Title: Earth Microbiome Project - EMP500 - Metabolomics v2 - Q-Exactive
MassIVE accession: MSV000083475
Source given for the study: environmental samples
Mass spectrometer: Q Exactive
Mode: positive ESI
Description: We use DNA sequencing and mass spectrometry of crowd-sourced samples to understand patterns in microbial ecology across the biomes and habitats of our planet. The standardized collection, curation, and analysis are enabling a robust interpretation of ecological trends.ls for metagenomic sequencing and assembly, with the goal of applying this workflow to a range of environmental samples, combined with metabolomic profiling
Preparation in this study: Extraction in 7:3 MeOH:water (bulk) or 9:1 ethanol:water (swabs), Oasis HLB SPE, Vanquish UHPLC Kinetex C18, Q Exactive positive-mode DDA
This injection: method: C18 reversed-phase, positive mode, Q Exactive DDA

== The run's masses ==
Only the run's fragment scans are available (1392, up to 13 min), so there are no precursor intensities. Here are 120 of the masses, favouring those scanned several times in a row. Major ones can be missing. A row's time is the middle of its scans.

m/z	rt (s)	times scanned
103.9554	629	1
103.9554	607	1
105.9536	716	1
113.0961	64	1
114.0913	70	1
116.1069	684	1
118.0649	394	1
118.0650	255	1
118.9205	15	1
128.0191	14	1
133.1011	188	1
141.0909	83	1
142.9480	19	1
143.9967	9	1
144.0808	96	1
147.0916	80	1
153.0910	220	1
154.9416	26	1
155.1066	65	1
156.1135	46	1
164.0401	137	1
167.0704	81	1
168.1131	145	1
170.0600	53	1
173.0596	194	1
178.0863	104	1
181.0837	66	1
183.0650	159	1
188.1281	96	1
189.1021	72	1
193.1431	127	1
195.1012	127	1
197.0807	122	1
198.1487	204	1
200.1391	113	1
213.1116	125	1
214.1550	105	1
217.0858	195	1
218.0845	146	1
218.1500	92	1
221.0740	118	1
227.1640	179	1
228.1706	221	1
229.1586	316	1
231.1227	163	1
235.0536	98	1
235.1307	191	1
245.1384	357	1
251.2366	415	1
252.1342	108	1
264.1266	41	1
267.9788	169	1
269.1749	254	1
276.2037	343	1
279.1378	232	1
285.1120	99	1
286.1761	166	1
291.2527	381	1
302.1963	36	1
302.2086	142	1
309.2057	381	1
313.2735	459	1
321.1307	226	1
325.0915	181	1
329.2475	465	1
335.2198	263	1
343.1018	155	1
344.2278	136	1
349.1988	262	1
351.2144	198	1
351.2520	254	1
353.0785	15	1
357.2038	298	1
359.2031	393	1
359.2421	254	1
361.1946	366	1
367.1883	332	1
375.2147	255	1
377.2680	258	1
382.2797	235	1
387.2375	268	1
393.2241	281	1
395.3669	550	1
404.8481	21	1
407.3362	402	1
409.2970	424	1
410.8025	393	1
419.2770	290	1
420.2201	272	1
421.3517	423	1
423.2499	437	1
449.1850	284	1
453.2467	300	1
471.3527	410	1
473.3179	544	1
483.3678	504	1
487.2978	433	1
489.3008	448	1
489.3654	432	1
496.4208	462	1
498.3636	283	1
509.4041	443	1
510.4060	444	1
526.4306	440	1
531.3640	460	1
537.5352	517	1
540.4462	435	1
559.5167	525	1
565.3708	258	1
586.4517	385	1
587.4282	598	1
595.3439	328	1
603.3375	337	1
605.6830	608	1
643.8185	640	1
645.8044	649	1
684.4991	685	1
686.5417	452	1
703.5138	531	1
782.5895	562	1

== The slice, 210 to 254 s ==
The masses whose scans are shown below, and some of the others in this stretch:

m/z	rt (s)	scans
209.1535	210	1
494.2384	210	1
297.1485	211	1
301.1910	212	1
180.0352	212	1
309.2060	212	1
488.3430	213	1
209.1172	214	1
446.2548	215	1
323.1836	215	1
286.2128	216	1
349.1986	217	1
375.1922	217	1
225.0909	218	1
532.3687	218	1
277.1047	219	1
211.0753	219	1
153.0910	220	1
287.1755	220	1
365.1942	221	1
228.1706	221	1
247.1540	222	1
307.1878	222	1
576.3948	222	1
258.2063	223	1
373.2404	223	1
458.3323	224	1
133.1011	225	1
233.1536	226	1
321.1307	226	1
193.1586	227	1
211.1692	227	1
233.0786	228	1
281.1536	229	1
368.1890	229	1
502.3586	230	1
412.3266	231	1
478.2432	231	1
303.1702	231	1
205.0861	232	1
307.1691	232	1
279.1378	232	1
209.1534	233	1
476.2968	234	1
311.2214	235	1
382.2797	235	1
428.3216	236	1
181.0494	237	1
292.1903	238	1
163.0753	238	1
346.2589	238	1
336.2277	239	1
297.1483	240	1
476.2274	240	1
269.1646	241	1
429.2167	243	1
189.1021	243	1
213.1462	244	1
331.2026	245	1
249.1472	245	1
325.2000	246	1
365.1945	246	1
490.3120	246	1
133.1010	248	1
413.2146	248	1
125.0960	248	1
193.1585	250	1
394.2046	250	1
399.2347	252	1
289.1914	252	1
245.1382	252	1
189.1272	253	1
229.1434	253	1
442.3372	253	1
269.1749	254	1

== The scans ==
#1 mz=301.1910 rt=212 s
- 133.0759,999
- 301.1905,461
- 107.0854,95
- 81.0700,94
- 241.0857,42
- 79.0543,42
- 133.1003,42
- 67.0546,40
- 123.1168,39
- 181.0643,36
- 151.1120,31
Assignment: Tentative composition C18H25N2O2+. (p = 0.78).
Annotated peaks:
  79.0543: C6H7+
  81.0700: C6H9+
  107.0854: C8H11+ (C10H14N2O2 lost)
  133.0759: C8H9N2+ (C10H16O2 lost)
  133.1003: C10H13+ (C8H12N2O2 lost)
  301.1905: precursor

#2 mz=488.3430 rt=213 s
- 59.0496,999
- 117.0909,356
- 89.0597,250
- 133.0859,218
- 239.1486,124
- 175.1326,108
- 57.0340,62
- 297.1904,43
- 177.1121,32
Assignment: Small ions: 133.0859 C6H13O3+, 117.0909 C6H13O2+, 89.0597 C4H9O2+, 59.0496 C3H7O+. Possible markers: 133.0859 (polyethylene glycol unit), 89.0597 (polyethylene glycol unit).

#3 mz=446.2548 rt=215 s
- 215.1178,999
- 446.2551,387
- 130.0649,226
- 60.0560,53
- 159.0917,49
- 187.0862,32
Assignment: Composition C26H32N5O2+; not identified further. (p = 0.97). Class: Indoles and derivatives.
Annotated peaks:
  130.0649: C9H8N+
  159.0917: C10H11N2+
  215.1178: C13H15N2O+
  446.2551: precursor

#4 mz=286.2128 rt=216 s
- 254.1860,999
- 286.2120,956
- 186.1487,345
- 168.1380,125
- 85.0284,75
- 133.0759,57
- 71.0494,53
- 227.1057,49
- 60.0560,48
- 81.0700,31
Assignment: Losses from the precursor: CH4O to 254.1860. Tentative formulas, best first: C14H28N3O3+, score 0.76. Top candidate: [M+H]+ of C14H27N3O3. Assuming C14H28N3O3+: assigned product ions: 254.1860 C13H24N3O2+, 186.1487 C10H20NO2+, 168.1380 C10H18NO+, 133.0759 C8H9N2+, 85.0284 C4H5O2+, 71.0494 C4H7O+.

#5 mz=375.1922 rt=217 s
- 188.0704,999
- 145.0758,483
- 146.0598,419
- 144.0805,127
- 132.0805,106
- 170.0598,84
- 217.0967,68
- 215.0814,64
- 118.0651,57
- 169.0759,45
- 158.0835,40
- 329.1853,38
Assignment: Tentative composition C20H27N2O5+. (p = 0.65).
Annotated peaks:
  118.0651: C8H8N+
  132.0805: C9H10N+
  144.0805: C10H10N+
  145.0758: C9H9N2+
  146.0598: C9H8NO+
  169.0759: C11H9N2+
  170.0598: C11H8NO+
  188.0704: C11H10NO2+ (C9H17NO3 lost)
  215.0814: C12H11N2O2+ (C8H16O3 lost)
  217.0967: C12H13N2O2+ (C8H14O3 lost)
Ranked candidates for C20H26N2O5 [M+H]+:
  O=C(O)CCCCCCCC(=O)NC(Cc1c[nH]c2ccccc12)C(=O)O (in silico) 0.14
  none of these 0.86

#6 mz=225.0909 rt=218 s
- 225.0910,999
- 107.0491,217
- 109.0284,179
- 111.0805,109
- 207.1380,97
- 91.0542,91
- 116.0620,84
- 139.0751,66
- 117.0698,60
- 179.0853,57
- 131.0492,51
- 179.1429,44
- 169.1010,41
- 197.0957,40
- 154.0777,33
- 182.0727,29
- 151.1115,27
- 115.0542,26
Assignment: Composition C15H13O2+; not identified further. (p = 1.00).
Annotated peaks:
  91.0542: C7H7+ (C8H6O2 lost)
  107.0491: C7H7O+ (C8H6O lost)
  109.0284: C6H5O2+ (C9H8 lost)
  115.0542: C9H7+ (C6H6O2 lost)
  116.0620: C9H8+•
  117.0698: C9H9+ (C6H4O2 lost)
  131.0492: C9H7O+ (C6H6O lost)
  154.0777: C12H10+•
  169.1010: C13H13+ (C2O2 lost)
  179.0853: C14H11+ (CH2O2 lost)
  182.0727: C13H10O+•
  197.0957: C14H13O+ (CO lost)
  225.0910: precursor

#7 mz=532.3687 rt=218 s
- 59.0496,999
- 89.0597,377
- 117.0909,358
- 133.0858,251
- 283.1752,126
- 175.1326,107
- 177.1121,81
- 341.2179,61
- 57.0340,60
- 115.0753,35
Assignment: Tentative composition C24H54NO11+. This spectrum alone may not be enough to confirm it. (p = 0.50).
Annotated peaks:
  57.0340: C3H5O+
  59.0496: C3H7O+
  89.0597: C4H9O2+
  117.0909: C6H13O2+
  133.0858: C6H13O3+
  175.1326: C9H19O3+
  177.1121: C8H17O4+
  283.1752: C12H27O7+

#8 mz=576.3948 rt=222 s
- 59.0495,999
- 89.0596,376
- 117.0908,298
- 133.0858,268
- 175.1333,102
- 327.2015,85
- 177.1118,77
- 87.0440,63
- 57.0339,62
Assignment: Small ions: 133.0858 C6H13O3+, 117.0908 C6H13O2+, 89.0596 C4H9O2+, 87.0440 C4H7O2+, 59.0495 C3H7O+, 57.0339 C3H5O+. Possible markers: 133.0858 (polyethylene glycol unit), 89.0596 (polyethylene glycol unit).

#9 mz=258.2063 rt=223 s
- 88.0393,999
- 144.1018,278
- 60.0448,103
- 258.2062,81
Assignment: Likely formula C14H27NO3 ([M+H]+, ion C14H28NO3+). (p = 0.91). Class: Carboxylic acids and derivatives.
Annotated peaks:
  60.0448: C2H6NO+ (C12H22O2 lost)
  88.0393: C3H6NO2+ (C11H22O lost)
  144.1018: C7H14NO2+ (C7H14O lost)
  258.2062: precursor

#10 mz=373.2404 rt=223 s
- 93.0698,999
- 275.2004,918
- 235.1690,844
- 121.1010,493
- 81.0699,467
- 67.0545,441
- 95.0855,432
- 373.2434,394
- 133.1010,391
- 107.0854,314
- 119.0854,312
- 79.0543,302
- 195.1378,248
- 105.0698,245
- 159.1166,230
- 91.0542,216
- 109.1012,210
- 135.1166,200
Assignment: Tentative formulas, best first: C20H37O4S+, score 0.62. Top candidate: [M+H]+ of C20H36O4S. Assuming C20H37O4S+: fragment formulas: 275.2004 C18H27O2+, 235.1690 C15H23O2+, 195.1378 C12H19O2+, 159.1166 C12H15+, 135.1166 C10H15+, 133.1010 C10H13+, 121.1010 C9H13+, 119.0854 C9H11+, 109.1012 C8H13+, 107.0854 C8H11+, 105.0698 C8H9+, 95.0855 C7H11+, 93.0698 C7H9+, 91.0542 C7H7+, 81.0699 C6H9+, 79.0543 C6H7+, 67.0545 C5H7+.

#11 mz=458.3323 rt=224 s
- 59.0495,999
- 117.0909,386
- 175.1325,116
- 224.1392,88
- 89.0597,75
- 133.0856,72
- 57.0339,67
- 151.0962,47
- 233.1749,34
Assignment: Likely formula C21H44O9 ([M+NH4]+, ion C21H48NO9+). (p = 0.97). Class: Organooxygen compounds.
Annotated peaks:
  57.0339: C3H5O+
  59.0495: C3H7O+
  89.0597: C4H9O2+
  117.0909: C6H13O2+
  133.0856: C6H13O3+
  151.0962: C6H15O4+
  175.1325: C9H19O3+
Ranked candidates for C21H44O9 [M+NH4]+:
  CC(CO)OCC(C)OCC(C)OCC(C)OCC(C)OCCOCCOCCO (in silico) 0.16
  CC(CO)OCC(C)OCC(C)OCC(C)OCC(C)OCC(C)OCC(O)CO 0.06
  none of these 0.78

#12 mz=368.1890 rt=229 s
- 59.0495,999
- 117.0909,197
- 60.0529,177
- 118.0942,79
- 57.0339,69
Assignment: Tentative composition C19H30NO4S+. This spectrum alone may not be enough to confirm it. (p = 0.57).
Annotated peaks:
  57.0339: C3H5O+
  59.0495: C3H7O+
  117.0909: C6H13O2+

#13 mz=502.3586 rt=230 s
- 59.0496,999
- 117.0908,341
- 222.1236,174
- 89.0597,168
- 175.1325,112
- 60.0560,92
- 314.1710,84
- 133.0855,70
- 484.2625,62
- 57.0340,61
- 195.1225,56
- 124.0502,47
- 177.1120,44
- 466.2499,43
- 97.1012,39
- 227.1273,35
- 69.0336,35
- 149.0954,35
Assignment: Small ions: 133.0855 C6H13O3+, 117.0908 C6H13O2+, 89.0597 C4H9O2+, 59.0496 C3H7O+. Possible markers: 89.0597 (polyethylene glycol unit).

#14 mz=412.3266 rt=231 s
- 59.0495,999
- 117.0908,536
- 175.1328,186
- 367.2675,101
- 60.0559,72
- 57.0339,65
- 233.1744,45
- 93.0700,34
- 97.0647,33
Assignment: Likely formula C20H42O7 ([M+NH4]+, ion C20H46NO7+). (p = 0.96). Class: Organooxygen compounds.
Annotated peaks:
  57.0339: C3H5O+
  59.0495: C3H7O+
  117.0908: C6H13O2+
  175.1328: C9H19O3+
Ranked candidates for C20H42O7 [M+NH4]+:
  CCOC(C)COC(C)COC(C)COC(C)COC(C)COC(C)CO 0.24
  CCOCC(C)OCC(C)OCC(C)OCC(C)OCC(C)OCC(C)O 0.20
  none of these 0.56

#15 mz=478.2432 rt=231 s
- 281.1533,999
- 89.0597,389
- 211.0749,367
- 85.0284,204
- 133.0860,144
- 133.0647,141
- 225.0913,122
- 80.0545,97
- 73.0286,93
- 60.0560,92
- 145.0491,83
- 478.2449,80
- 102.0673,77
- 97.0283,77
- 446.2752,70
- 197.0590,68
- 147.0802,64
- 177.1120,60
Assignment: Tentative formulas, best first: C25H36NO8+, score 0.73. Assuming C25H36NO8+: assigned product ions: 281.1533 C19H21O2+, 225.0913 C15H13O2+, 211.0749 C14H11O2+, 197.0590 C13H9O2+, 177.1120 C8H17O4+, 147.0802 C10H11O+, 145.0491 C6H9O4+, 133.0860 C6H13O3+, 133.0647 C9H9O+, 97.0283 C5H5O2+, 89.0597 C4H9O2+, 85.0284 C4H5O2+, 73.0286 C3H5O2+.

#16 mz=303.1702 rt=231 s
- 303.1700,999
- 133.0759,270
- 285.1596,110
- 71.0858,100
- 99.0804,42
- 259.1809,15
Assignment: Tentative composition C17H23N2O3+. (p = 0.68).
Annotated peaks:
  71.0858: C5H11+
  99.0804: C6H11O+
  133.0759: C8H9N2+ (C9H14O3 lost)
  259.1809: C16H23N2O+ (CO2 lost)
  285.1596: C17H21N2O2+ (H2O lost)
  303.1700: precursor

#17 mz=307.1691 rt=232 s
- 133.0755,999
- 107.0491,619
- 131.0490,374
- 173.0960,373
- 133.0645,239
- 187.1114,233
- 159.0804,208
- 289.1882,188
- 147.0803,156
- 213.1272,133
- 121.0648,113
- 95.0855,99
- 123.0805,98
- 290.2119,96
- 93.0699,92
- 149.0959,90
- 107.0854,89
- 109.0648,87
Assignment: Composition C21H23O2+; not identified further. A better scan would help confirm this. (p = 0.96).
Annotated peaks:
  93.0699: C7H9+
  95.0855: C7H11+
  107.0491: C7H7O+
  107.0854: C8H11+
  109.0648: C7H9O+ (C14H14O lost)
  121.0648: C8H9O+ (C13H14O lost)
  123.0805: C8H11O+ (C13H12O lost)
  131.0490: C9H7O+ (C12H16O lost)
  133.0645: C9H9O+ (C12H14O lost)
  147.0803: C10H11O+ (C11H12O lost)
  149.0959: C10H13O+ (C11H10O lost)
  159.0804: C11H11O+ (C10H12O lost)
  173.0960: C12H13O+ (C9H10O lost)
  187.1114: C13H15O+ (C8H8O lost)
  213.1272: C15H17O+ (C6H6O lost)

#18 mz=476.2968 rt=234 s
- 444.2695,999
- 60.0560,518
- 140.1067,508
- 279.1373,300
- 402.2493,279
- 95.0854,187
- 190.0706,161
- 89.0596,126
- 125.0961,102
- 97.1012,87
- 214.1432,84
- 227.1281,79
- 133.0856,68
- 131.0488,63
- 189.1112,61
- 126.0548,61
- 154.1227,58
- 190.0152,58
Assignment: Likely formula C22H41N3O8 ([M+H]+, ion C22H42N3O8+). (p = 0.88).
Annotated peaks:
  89.0596: C4H9O2+
  95.0854: C7H11+
  97.1012: C7H13+
  125.0961: C8H13O+
  126.0548: C6H8NO2+
  131.0488: C9H7O+
  133.0856: C6H13O3+
  140.1067: C8H14NO+
  154.1227: C9H16NO+
  189.1112: C9H17O4+
  190.0706: C7H12NO5+
  214.1432: C11H20NO3+
  227.1281: C12H19O4+
  402.2493: C20H36NO7+ (C2H6N2O lost)
  444.2695: C21H38N3O7+ (CH4O lost)

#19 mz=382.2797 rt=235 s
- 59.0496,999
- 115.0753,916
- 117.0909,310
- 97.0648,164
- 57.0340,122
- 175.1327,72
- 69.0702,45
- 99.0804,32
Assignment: Likely formula C18H36O7 ([M+NH4]+, ion C18H40NO7+). (p = 0.98). Class: Organooxygen compounds.
Annotated peaks:
  57.0340: C3H5O+
  59.0496: C3H7O+
  69.0702: C5H9+
  97.0648: C6H9O+
  115.0753: C6H11O2+
  117.0909: C6H13O2+
  175.1327: C9H19O3+

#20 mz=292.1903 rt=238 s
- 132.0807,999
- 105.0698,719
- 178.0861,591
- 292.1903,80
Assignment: Likely formula C17H25NO3 ([M+H]+, ion C17H26NO3+). (p = 0.99). Class: Carboxylic acids and derivatives.
Annotated peaks:
  105.0698: C8H9+ (C9H17NO3 lost)
  132.0807: C9H10N+ (C8H16O3 lost)
  178.0861: C10H12NO2+ (C7H14O lost)
  292.1903: precursor
Ranked candidates for C17H25NO3 [M+H]+:
  CCCCCC(=O)CC(NCCc1ccccc1)C(=O)O (in silico) 0.21
  none of these 0.79

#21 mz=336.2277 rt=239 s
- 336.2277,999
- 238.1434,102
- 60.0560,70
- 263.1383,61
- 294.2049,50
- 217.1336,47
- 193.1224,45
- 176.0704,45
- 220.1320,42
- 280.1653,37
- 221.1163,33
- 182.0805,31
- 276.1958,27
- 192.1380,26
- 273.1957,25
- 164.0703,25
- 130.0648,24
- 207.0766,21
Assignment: Likely formula C18H29N3O3 ([M+H]+, ion C18H30N3O3+). (p = 0.81).
Annotated peaks:
  130.0648: C9H8N+
  164.0703: C9H10NO2+ (C9H20N2O lost)
  176.0704: C10H10NO2+ (C8H20N2O lost)
  182.0805: C9H12NO3+ (C9H18N2 lost)
  192.1380: C12H18NO+ (C6H12N2O2 lost)
  193.1224: C12H17O2+ (C6H13N3O lost)
  207.0766: C10H11N2O3+ (C8H19N lost)
  217.1336: C13H17N2O+ (C5H13NO2 lost)
  221.1163: C13H17O3+ (C5H13N3 lost)
  238.1434: C13H20NO3+ (C5H10N2 lost)
  263.1383: C14H19N2O3+ (C4H11N lost)
  273.1957: C17H25N2O+ (CH5NO2 lost)
  276.1958: C17H26NO2+ (CH4N2O lost)
  280.1653: C14H22N3O3+ (C4H8 lost)
  336.2277: precursor

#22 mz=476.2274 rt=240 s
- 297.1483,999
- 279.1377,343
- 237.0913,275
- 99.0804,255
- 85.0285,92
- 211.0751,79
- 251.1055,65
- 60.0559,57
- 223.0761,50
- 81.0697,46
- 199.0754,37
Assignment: Likely formula C25H30O8 ([M+NH4]+, ion C25H34NO8+). (p = 0.98).
Annotated peaks:
  81.0697: C6H9+
  85.0285: C4H5O2+
  99.0804: C6H11O+
  211.0751: C14H11O2+
  223.0761: C15H11O2+
  237.0913: C16H13O2+
  251.1055: C17H15O2+
  279.1377: C19H19O2+ (C6H15NO6 lost)
  297.1483: C19H21O3+ (C6H13NO5 lost)
Ranked candidates for C25H30O8 [M+NH4]+:
  O=C1CCCCc2ccc(O)c(c2)-c2cc(ccc2OC2OC(CO)C(O)C(O)C2O)CC1 0.14
  O=C1CCCCc2ccc(OC3OC(CO)C(O)C(O)C3O)c(c2)Oc2ccc(cc2)CC1 0.11
  none of these 0.75

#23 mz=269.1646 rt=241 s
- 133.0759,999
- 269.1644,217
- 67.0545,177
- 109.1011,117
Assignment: Likely formula C17H20N2O ([M+H]+, ion C17H21N2O+). (p = 0.71).
Annotated peaks:
  67.0545: C5H7+
  109.1011: C8H13+ (C9H8N2O lost)
  133.0759: C8H9N2+ (C9H12O lost)
  269.1644: precursor

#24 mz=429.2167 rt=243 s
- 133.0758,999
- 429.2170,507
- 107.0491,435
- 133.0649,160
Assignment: Tentative formulas, best first: C27H29N2O3+, score 0.88; C19H33N4O5S+, score 0.10. Top candidate: [M+H]+ of C27H28N2O3. Assuming C27H29N2O3+: assigned ions: 133.0758 C8H9N2+, 133.0649 C9H9O+, 107.0491 C7H7O+.

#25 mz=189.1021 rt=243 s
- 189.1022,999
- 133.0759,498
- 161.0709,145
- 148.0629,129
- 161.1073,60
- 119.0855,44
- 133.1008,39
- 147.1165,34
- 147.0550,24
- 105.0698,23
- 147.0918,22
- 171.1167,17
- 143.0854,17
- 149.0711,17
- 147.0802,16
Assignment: Likely formula C11H12N2O ([M+H]+, ion C11H13N2O+). (p = 0.74).
Annotated peaks:
  105.0698: C8H9+ (C3H4N2O lost)
  119.0855: C9H11+ (C2H2N2O lost)
  133.0759: C8H9N2+ (C3H4O lost)
  133.1008: C10H13+ (CN2O lost)
  147.0550: C8H7N2O+ (C3H6 lost)
  147.0918: C9H11N2+ (C2H2O lost)
  148.0629: C8H8N2O+•
  161.0709: C9H9N2O+ (C2H4 lost)
  161.1073: C10H13N2+ (CO lost)
  189.1022: precursor
Ranked candidates for C11H12N2O [M+H]+:
  1-methyl-3-prop-2-enylbenzimidazol-2-one, C=CCn1c(=O)n(C)c2ccccc21 0.10
  none of these 0.90

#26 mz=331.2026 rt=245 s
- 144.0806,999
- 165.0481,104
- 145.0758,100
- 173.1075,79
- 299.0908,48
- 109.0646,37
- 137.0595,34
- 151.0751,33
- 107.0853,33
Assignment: Small ions: 173.1075 C11H13N2+, 145.0758 C9H9N2+, 144.0806 C10H10N+.

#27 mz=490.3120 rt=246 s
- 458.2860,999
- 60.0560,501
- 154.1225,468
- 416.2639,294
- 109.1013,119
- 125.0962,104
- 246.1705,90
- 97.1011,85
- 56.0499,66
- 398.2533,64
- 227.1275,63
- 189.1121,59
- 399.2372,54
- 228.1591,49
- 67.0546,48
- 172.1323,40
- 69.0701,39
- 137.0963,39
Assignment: Likely formula C23H43N3O8 ([M+H]+, ion C23H44N3O8+). (p = 0.93).
Annotated peaks:
  56.0499: C3H6N+
  67.0546: C5H7+
  97.1011: C7H13+
  109.1013: C8H13+
  125.0962: C8H13O+
  154.1225: C9H16NO+
  189.1121: C9H17O4+
  227.1275: C12H19O4+
  228.1591: C12H22NO3+
  246.1705: C12H24NO4+
  398.2533: C21H36NO6+ (C2H8N2O2 lost)
  399.2372: C21H35O7+ (C2H9N3O lost)
  416.2639: C21H38NO7+ (C2H6N2O lost)
  458.2860: C22H40N3O7+ (CH4O lost)

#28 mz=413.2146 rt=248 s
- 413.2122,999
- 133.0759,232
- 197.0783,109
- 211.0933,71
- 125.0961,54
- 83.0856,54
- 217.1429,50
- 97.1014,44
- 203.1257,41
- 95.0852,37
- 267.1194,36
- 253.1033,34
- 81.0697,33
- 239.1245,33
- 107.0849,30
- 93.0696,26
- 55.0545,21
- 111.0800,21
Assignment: Likely formula C19H34O8 ([M+Na]+, ion C19H34NaO8+). A better scan would help confirm this. (p = 0.91).
Annotated peaks:
  55.0545: C4H7+
  81.0697: C6H9+
  83.0856: C6H11+
  93.0696: C7H9+
  95.0852: C7H11+
  97.1014: C7H13+
  107.0849: C8H11+
  111.0800: C7H11O+
  125.0961: C8H13O+
  197.0783: C8H14NaO4+
  211.0933: C9H16NaO4+
  217.1429: C11H21O4+ (C8H13NaO4 lost)
  239.1245: C11H20NaO4+ (C8H14O4 lost)
  267.1194: C12H20NaO5+ (C7H14O3 lost)
  413.2122: precursor

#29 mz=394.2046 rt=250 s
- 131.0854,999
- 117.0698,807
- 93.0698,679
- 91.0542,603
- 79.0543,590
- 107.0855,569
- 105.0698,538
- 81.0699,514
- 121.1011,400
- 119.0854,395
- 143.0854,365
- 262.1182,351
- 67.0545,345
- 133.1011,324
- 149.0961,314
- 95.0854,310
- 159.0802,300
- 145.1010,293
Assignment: Composition C21H32NO4S+; not identified further. (p = 0.98).
Annotated peaks:
  67.0545: C5H7+
  79.0543: C6H7+
  81.0699: C6H9+
  91.0542: C7H7+
  93.0698: C7H9+
  95.0854: C7H11+
  105.0698: C8H9+
  107.0855: C8H11+
  117.0698: C9H9+
  119.0854: C9H11+
  121.1011: C9H13+
  131.0854: C10H11+
  133.1011: C10H13+
  143.0854: C11H11+
  145.1010: C11H13+
  149.0961: C10H13O+
  159.0802: C11H11O+

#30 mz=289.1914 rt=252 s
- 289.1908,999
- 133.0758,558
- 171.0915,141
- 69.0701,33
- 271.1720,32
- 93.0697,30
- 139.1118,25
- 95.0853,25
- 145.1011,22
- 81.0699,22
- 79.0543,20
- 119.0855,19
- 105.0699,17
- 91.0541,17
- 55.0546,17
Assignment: Small ions: 171.0915 C11H11N2+, 133.0758 C8H9N2+, 93.0697 C7H9+, 69.0701 C5H9+. Tentative formulas, best first: C17H25N2O2+, score 0.25.

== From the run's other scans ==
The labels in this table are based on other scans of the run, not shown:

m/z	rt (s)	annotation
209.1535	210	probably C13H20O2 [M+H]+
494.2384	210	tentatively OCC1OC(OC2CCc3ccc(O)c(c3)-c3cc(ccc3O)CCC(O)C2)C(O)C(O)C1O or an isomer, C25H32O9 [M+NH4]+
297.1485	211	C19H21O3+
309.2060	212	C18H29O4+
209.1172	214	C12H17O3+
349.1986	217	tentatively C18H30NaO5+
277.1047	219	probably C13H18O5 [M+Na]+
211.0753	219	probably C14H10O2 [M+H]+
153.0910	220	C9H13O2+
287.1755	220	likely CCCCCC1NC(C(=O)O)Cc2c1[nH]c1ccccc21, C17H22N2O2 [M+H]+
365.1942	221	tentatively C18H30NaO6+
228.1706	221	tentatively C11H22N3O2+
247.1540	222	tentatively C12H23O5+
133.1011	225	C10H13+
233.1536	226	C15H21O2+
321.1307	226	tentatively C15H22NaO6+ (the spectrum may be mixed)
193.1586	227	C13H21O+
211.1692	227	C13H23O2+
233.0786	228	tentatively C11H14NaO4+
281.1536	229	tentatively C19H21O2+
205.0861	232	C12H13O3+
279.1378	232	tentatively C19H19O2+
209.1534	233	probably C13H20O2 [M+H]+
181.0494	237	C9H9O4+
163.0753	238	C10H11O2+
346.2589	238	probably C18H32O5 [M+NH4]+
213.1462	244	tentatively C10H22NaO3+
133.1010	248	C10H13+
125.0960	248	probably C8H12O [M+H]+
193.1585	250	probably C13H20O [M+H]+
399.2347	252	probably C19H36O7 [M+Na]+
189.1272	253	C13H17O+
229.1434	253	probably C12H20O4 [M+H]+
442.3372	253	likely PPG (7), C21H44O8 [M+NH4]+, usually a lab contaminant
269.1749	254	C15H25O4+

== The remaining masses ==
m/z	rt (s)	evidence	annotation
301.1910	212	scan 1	tentatively C18H25N2O2+
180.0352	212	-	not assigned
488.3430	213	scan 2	not assigned
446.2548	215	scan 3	C26H32N5O2+
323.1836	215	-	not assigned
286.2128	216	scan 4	not assigned
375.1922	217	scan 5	tentatively C20H27N2O5+
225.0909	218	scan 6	C15H13O2+
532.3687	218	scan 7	tentatively C24H54NO11+
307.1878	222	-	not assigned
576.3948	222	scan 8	not assigned
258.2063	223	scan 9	probably C14H27NO3 [M+H]+
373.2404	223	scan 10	not assigned
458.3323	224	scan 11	probably C21H44O9 [M+NH4]+
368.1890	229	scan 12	tentatively C19H30NO4S+
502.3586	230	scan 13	not assigned
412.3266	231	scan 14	probably C20H42O7 [M+NH4]+
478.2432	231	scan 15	not assigned
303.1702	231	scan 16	tentatively C17H23N2O3+
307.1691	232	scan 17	probably C21H23O2+
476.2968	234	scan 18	probably C22H41N3O8 [M+H]+
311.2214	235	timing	probably [M+H-H2O]+ of the molecule that gives 346.2589 (C18H32O5)
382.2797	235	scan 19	probably C18H36O7 [M+NH4]+
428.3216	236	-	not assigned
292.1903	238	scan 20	probably C17H25NO3 [M+H]+
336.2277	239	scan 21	probably C18H29N3O3 [M+H]+
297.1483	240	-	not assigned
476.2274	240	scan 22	probably C25H30O8 [M+NH4]+
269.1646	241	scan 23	probably C17H20N2O [M+H]+
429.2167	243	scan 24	not assigned
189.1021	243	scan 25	probably C11H12N2O [M+H]+
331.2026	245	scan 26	not assigned
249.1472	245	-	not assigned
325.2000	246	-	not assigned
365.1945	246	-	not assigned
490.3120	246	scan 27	probably C23H43N3O8 [M+H]+
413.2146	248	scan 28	probably C19H34O8 [M+Na]+
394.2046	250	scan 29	C21H32NO4S+
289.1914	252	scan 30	not assigned
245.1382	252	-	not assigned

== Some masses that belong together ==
- At 238 s, 2 masses probably come from one molecule, C18H32O5: 346.2589 [M+NH4]+ and 311.2214 [M+H-H2O]+.